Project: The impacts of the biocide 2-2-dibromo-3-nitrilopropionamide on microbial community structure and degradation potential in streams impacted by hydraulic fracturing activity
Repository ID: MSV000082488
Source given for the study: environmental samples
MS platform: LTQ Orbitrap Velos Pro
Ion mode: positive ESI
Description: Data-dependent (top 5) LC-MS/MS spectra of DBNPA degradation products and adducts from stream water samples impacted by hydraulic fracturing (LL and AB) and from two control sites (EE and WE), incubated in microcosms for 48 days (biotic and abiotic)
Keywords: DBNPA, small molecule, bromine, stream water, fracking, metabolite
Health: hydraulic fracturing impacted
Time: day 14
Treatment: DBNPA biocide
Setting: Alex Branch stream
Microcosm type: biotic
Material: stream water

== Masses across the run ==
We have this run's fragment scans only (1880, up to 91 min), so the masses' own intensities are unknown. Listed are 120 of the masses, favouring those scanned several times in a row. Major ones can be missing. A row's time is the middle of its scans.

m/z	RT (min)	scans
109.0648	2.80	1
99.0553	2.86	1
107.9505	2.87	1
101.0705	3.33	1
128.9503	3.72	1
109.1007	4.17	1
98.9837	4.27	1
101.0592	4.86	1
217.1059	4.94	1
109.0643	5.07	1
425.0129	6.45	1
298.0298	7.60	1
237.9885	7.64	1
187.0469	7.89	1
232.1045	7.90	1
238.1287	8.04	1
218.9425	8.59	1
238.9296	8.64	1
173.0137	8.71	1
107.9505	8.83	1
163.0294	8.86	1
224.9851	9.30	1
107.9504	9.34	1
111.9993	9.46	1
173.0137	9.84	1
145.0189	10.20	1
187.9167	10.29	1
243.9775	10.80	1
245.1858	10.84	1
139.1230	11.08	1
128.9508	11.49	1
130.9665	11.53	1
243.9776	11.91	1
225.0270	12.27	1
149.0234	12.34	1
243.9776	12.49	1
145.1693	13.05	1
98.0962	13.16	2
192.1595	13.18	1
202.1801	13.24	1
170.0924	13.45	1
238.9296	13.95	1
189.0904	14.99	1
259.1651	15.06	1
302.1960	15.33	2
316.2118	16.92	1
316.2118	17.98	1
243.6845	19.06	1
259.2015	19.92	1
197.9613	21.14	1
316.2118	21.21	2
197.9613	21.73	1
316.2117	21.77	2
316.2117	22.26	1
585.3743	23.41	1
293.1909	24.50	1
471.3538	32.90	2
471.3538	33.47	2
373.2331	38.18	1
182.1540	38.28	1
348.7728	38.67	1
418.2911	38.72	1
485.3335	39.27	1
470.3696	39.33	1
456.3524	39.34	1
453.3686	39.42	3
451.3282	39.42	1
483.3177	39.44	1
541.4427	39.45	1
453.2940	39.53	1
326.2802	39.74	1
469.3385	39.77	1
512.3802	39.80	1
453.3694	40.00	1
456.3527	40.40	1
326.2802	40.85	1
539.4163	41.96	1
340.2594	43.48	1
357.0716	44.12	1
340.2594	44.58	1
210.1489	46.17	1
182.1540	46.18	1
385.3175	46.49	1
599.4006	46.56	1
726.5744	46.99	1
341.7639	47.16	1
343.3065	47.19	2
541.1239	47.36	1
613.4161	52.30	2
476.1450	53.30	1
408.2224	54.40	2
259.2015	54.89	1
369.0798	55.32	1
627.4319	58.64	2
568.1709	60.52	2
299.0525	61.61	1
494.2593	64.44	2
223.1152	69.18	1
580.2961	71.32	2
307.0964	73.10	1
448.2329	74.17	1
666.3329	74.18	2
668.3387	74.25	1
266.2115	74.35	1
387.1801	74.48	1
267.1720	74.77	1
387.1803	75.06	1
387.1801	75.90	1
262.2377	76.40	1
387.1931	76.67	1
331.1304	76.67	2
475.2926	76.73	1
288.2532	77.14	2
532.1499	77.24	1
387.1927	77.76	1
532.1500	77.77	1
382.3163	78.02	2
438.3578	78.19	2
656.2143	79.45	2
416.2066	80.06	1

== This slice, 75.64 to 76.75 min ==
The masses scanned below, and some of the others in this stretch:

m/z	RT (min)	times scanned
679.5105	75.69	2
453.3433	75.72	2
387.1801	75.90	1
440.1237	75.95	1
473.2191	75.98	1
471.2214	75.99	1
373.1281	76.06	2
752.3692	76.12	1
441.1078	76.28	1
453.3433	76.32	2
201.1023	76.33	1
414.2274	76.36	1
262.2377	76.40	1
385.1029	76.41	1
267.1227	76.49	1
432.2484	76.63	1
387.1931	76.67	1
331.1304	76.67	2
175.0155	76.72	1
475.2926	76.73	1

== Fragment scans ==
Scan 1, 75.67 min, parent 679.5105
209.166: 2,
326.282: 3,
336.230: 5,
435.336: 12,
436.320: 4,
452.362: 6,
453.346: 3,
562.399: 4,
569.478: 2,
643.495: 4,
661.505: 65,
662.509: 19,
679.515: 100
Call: Tentatively O=C1CCCCC(=O)NCCCCCCNC(=O)CCCCC(=O)NCCCCCCNC(=O)CCCCC(=O)NCCCCCCN1 (C36H66N6O6, [M+H]+).
Structure candidates for C36H66N6O6 [M+H]+, most likely first: O=C1CCCCC(=O)NCCCCCCNC(=O)CCCCC(=O)NCCCCCCNC(=O)CCCCC(=O)NCCCCCCN1 0.63; other 0.37
Fragment ions: 679.515 precursor; 661.505 C36H65N6O5+; 643.495 C36H63N6O4+; 453.346 C24H45N4O4+; 452.362 C24H46N5O3+; 436.320 C24H42N3O4+; 435.336 C24H43N4O3+

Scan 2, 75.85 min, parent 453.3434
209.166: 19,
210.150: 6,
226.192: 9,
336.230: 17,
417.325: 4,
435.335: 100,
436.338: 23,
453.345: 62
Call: Tentatively O=C1CCCCC(=O)NCCCCCCNC(=O)CCCCC(=O)NCCCCCCN1 (C24H44N4O4, [M+H]+). Class: Lactams.
Structure candidates for C24H44N4O4 [M+H]+, most likely first: O=C1CCCCC(=O)NCCCCCCNC(=O)CCCCC(=O)NCCCCCCN1 0.65; O=C1CCCCCNC(=O)CCCCCNC(=O)CCCCCNC(=O)CCCCCN1 0.08; other 0.27
Fragment ions: 453.345 precursor; 435.335 C24H43N4O3+; 417.325 C24H41N4O2+; 226.192 C12H24N3O+; 210.150 C12H20NO2+; 209.166 C12H21N2O+

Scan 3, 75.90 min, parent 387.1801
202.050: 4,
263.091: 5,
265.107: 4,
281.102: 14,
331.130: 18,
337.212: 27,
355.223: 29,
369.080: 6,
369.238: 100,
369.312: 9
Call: Best ion formula, uncertain: C22H27O6+. The call may need more than this one scan. Much of the strong signal is not assigned to this ion.

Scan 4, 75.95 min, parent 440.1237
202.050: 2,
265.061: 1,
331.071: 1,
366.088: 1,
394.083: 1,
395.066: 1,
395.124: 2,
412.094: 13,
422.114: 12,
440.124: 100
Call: Ion C25H18N3O5+, likely [M+H]+ of C25H17N3O5; structure open.
Fragment ions: 440.124 precursor; 422.114 C25H16N3O4+; 412.094 C23H14N3O5+; 395.124 C24H17N3O3+•; 394.083 C23H12N3O4+; 366.088 C22H12N3O3+; 331.071 C19H11N2O4+; 265.061 C15H9N2O3+; 202.050 C11H8NO3+

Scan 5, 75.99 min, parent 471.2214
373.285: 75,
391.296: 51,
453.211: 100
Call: Neutral losses: H2O to 453.211. Tentative formulas, best first: C23H40BrN2O3+ 0.12. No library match.

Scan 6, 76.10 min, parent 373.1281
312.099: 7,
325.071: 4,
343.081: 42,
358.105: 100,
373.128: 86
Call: Ion C20H21O7+, likely [M+H]+ of C20H20O7; structure open.
Structure candidates for C20H20O7 [M+H]+, most likely first: Quercetin Pentamethyl Ether, COc1cc(OC)c2c(=O)c(OC)c(-c3ccc(OC)c(OC)c3)oc2c1 0.26; Tangeritin, COc1ccc(-c2cc(=O)c3c(OC)c(OC)c(OC)c(OC)c3o2)cc1 0.04; 3,4',5,6,7-Pentamethoxyflavone, COc1ccc(-c2oc3cc(OC)c(OC)c(OC)c3c(=O)c2OC)cc1 0.03; Auranetin, COc1ccc(-c2oc3c(OC)c(OC)c(OC)cc3c(=O)c2OC)cc1 0.03; other 0.64
Fragment ions: 373.128 precursor; 358.105 C19H18O7+•; 343.081 C18H15O7+; 325.071 C18H13O6+

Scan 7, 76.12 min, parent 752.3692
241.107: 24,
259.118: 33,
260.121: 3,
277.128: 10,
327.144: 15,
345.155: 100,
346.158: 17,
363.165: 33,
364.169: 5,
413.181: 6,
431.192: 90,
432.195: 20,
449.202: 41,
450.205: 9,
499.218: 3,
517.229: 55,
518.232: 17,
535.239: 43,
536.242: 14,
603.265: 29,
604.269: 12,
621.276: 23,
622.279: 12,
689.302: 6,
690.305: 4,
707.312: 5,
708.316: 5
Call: Ion C34H58NO17+, likely [M+NH4]+ of C34H54O17; structure open. Class: Carboxylic acids and derivatives.
Structure candidates for C34H54O17 [M+NH4]+, most likely first: CCOC(=O)CC(C)OC(=O)CC(C)OC(=O)CC(C)OC(=O)CC(C)OC(=O)CC(C)OC(=O)CC(C)OC(=O)CC(C)OC(=O)CC(C)O (in silico) 0.16; other 0.84
Fragment ions: 707.312 C32H51O17+; 689.302 C32H49O16+; 622.279 C28H46O15+•; 621.276 C28H45O15+; 603.265 C28H43O14+; 535.239 C24H39O13+; 517.229 C24H37O12+; 449.202 C20H33O11+; 431.192 C20H31O10+; 413.181 C20H29O9+; 363.165 C16H27O9+; 345.155 C16H25O8+; 327.144 C16H23O7+; 277.128 C12H21O7+; 259.118 C12H19O6+; 241.107 C12H17O5+

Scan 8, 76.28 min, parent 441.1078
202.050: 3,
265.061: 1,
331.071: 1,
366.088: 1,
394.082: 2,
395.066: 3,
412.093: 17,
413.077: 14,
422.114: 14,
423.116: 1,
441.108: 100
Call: Best ion formula, uncertain: C25H17N2O6+.

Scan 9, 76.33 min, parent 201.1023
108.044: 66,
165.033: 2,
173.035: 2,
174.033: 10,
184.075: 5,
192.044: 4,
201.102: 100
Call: Best ion formula, uncertain: C12H13N2O+. The call may need more than this one scan.
Structure candidates for C12H12N2O [M+H]+, most likely first: 4,4`-Oxydianiline, Nc1ccc(Oc2ccc(N)cc2)cc1 0.43; other 0.57
Fragment ions: 201.102 precursor; 184.075 C12H10NO+; 108.044 C6H6NO+

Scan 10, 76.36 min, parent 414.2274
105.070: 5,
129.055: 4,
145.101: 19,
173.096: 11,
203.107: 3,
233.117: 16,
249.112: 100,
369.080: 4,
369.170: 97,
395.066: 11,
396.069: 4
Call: Neutral losses: C2H7N to 369.170. Tentative formulas, best first: C24H32NO5+ 0.51. Under C24H32NO5+: peaks explained: 369.170 C22H25O5+, 249.112 C14H17O4+, 233.117 C14H17O3+, 173.096 C12H13O+, 145.101 C11H13+, 105.070 C8H9+. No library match.

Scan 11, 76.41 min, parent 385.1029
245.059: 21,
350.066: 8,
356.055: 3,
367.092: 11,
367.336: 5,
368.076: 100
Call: Neutral losses: NH3 to 368.076, H2O to 367.092. Tentative formulas, best first: C19H17N2O7+ 0.77; C17H19ClN4NaO3+ 0.16. Under C19H17N2O7+: fragment formulas: 368.076 C19H14NO7+, 367.092 C19H15N2O6+, 350.066 C19H12NO6+, 245.059 C17H9O2+. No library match.

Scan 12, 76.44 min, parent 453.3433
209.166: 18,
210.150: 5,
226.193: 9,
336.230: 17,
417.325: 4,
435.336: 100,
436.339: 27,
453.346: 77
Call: Tentatively O=C1CCCCC(=O)NCCCCCCNC(=O)CCCCC(=O)NCCCCCCN1 (C24H44N4O4, [M+H]+). Class: Lactams.
Structure candidates for C24H44N4O4 [M+H]+, most likely first: O=C1CCCCC(=O)NCCCCCCNC(=O)CCCCC(=O)NCCCCCCN1 0.65; O=C1CCCCCNC(=O)CCCCCNC(=O)CCCCCNC(=O)CCCCCN1 0.08; other 0.27
Fragment ions: 453.346 precursor; 435.336 C24H43N4O3+; 210.150 C12H20NO2+; 209.166 C12H21N2O+

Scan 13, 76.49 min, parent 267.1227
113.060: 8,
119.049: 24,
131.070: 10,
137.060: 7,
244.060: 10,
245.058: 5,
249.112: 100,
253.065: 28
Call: The ion is C14H19O5+. Class: Benzene and substituted derivatives.
Fragment ions: 249.112 C14H17O4+; 137.060 C8H9O2+; 131.070 C6H11O3+; 119.049 C8H7O+; 113.060 C6H9O2+

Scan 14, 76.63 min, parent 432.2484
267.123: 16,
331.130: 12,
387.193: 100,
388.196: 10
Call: Neutral losses: C2H7N to 387.193. Tentative formulas, best first: C23H34N3O5+ 0.17. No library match.

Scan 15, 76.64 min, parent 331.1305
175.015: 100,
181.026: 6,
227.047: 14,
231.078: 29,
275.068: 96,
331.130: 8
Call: Best ion formula, uncertain: C15H24O6P+.
Structure candidates for C15H23O6P [M+H]+, most likely first: CCCCOP(=O)(OCC1(CO)COC1)Oc1ccccc1 (in silico) 0.15; other 0.85
Fragment ions: 331.130 precursor; 275.068 C11H16O6P+; 231.078 C10H16O4P+; 227.047 C10H12O4P+; 181.026 C5H10O5P+; 175.015 C6H8O4P+

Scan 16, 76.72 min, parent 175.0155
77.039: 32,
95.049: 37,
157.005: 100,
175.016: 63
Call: Neutral losses: H2O to 157.005, HPO3 to 95.049, H3PO4 to 77.039. Tentative formulas, best first: C6H8O4P+ 0.58; C7H8ClO3+ 0.39. The first would be C6H7O4P as [M+H]+. Under C6H8O4P+: assigned ions: 157.005 C6H6O3P+, 95.049 C6H7O+, 77.039 C6H5+. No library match.

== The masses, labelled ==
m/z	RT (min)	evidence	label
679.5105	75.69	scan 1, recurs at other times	tentatively O=C1CCCCC(=O)NCCCCCCNC(=O)CCCCC(=O)NCCCCCCNC(=O)CCCCC(=O)NCCCCCCN1, C36H66N6O6 [M+H]+, usually a lab contaminant (perhaps background, or a peak's tail)
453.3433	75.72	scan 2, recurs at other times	tentatively O=C1CCCCC(=O)NCCCCCCNC(=O)CCCCC(=O)NCCCCCCN1, C24H44N4O4 [M+H]+, usually a lab contaminant (perhaps background, or a peak's tail)
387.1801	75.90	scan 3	tentatively C22H27O6+ (the spectrum may be mixed)
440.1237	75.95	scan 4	probably C25H17N3O5 [M+H]+
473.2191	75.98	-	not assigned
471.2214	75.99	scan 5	not assigned
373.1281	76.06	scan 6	probably C20H20O7 [M+H]+
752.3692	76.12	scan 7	probably C34H54O17 [M+NH4]+
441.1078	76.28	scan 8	tentatively C25H17N2O6+
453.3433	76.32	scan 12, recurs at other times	tentatively O=C1CCCCC(=O)NCCCCCCNC(=O)CCCCC(=O)NCCCCCCN1, C24H44N4O4 [M+H]+, usually a lab contaminant (perhaps background, or a peak's tail)
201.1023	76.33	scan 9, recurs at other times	tentatively C12H13N2O+ (perhaps background, or a peak's tail)
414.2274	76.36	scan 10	not assigned
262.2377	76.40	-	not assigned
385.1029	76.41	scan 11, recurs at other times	not assigned (perhaps background, or a peak's tail)
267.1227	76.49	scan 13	C14H19O5+
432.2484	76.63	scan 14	not assigned
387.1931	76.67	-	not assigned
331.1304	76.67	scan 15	tentatively C15H24O6P+
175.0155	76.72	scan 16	not assigned
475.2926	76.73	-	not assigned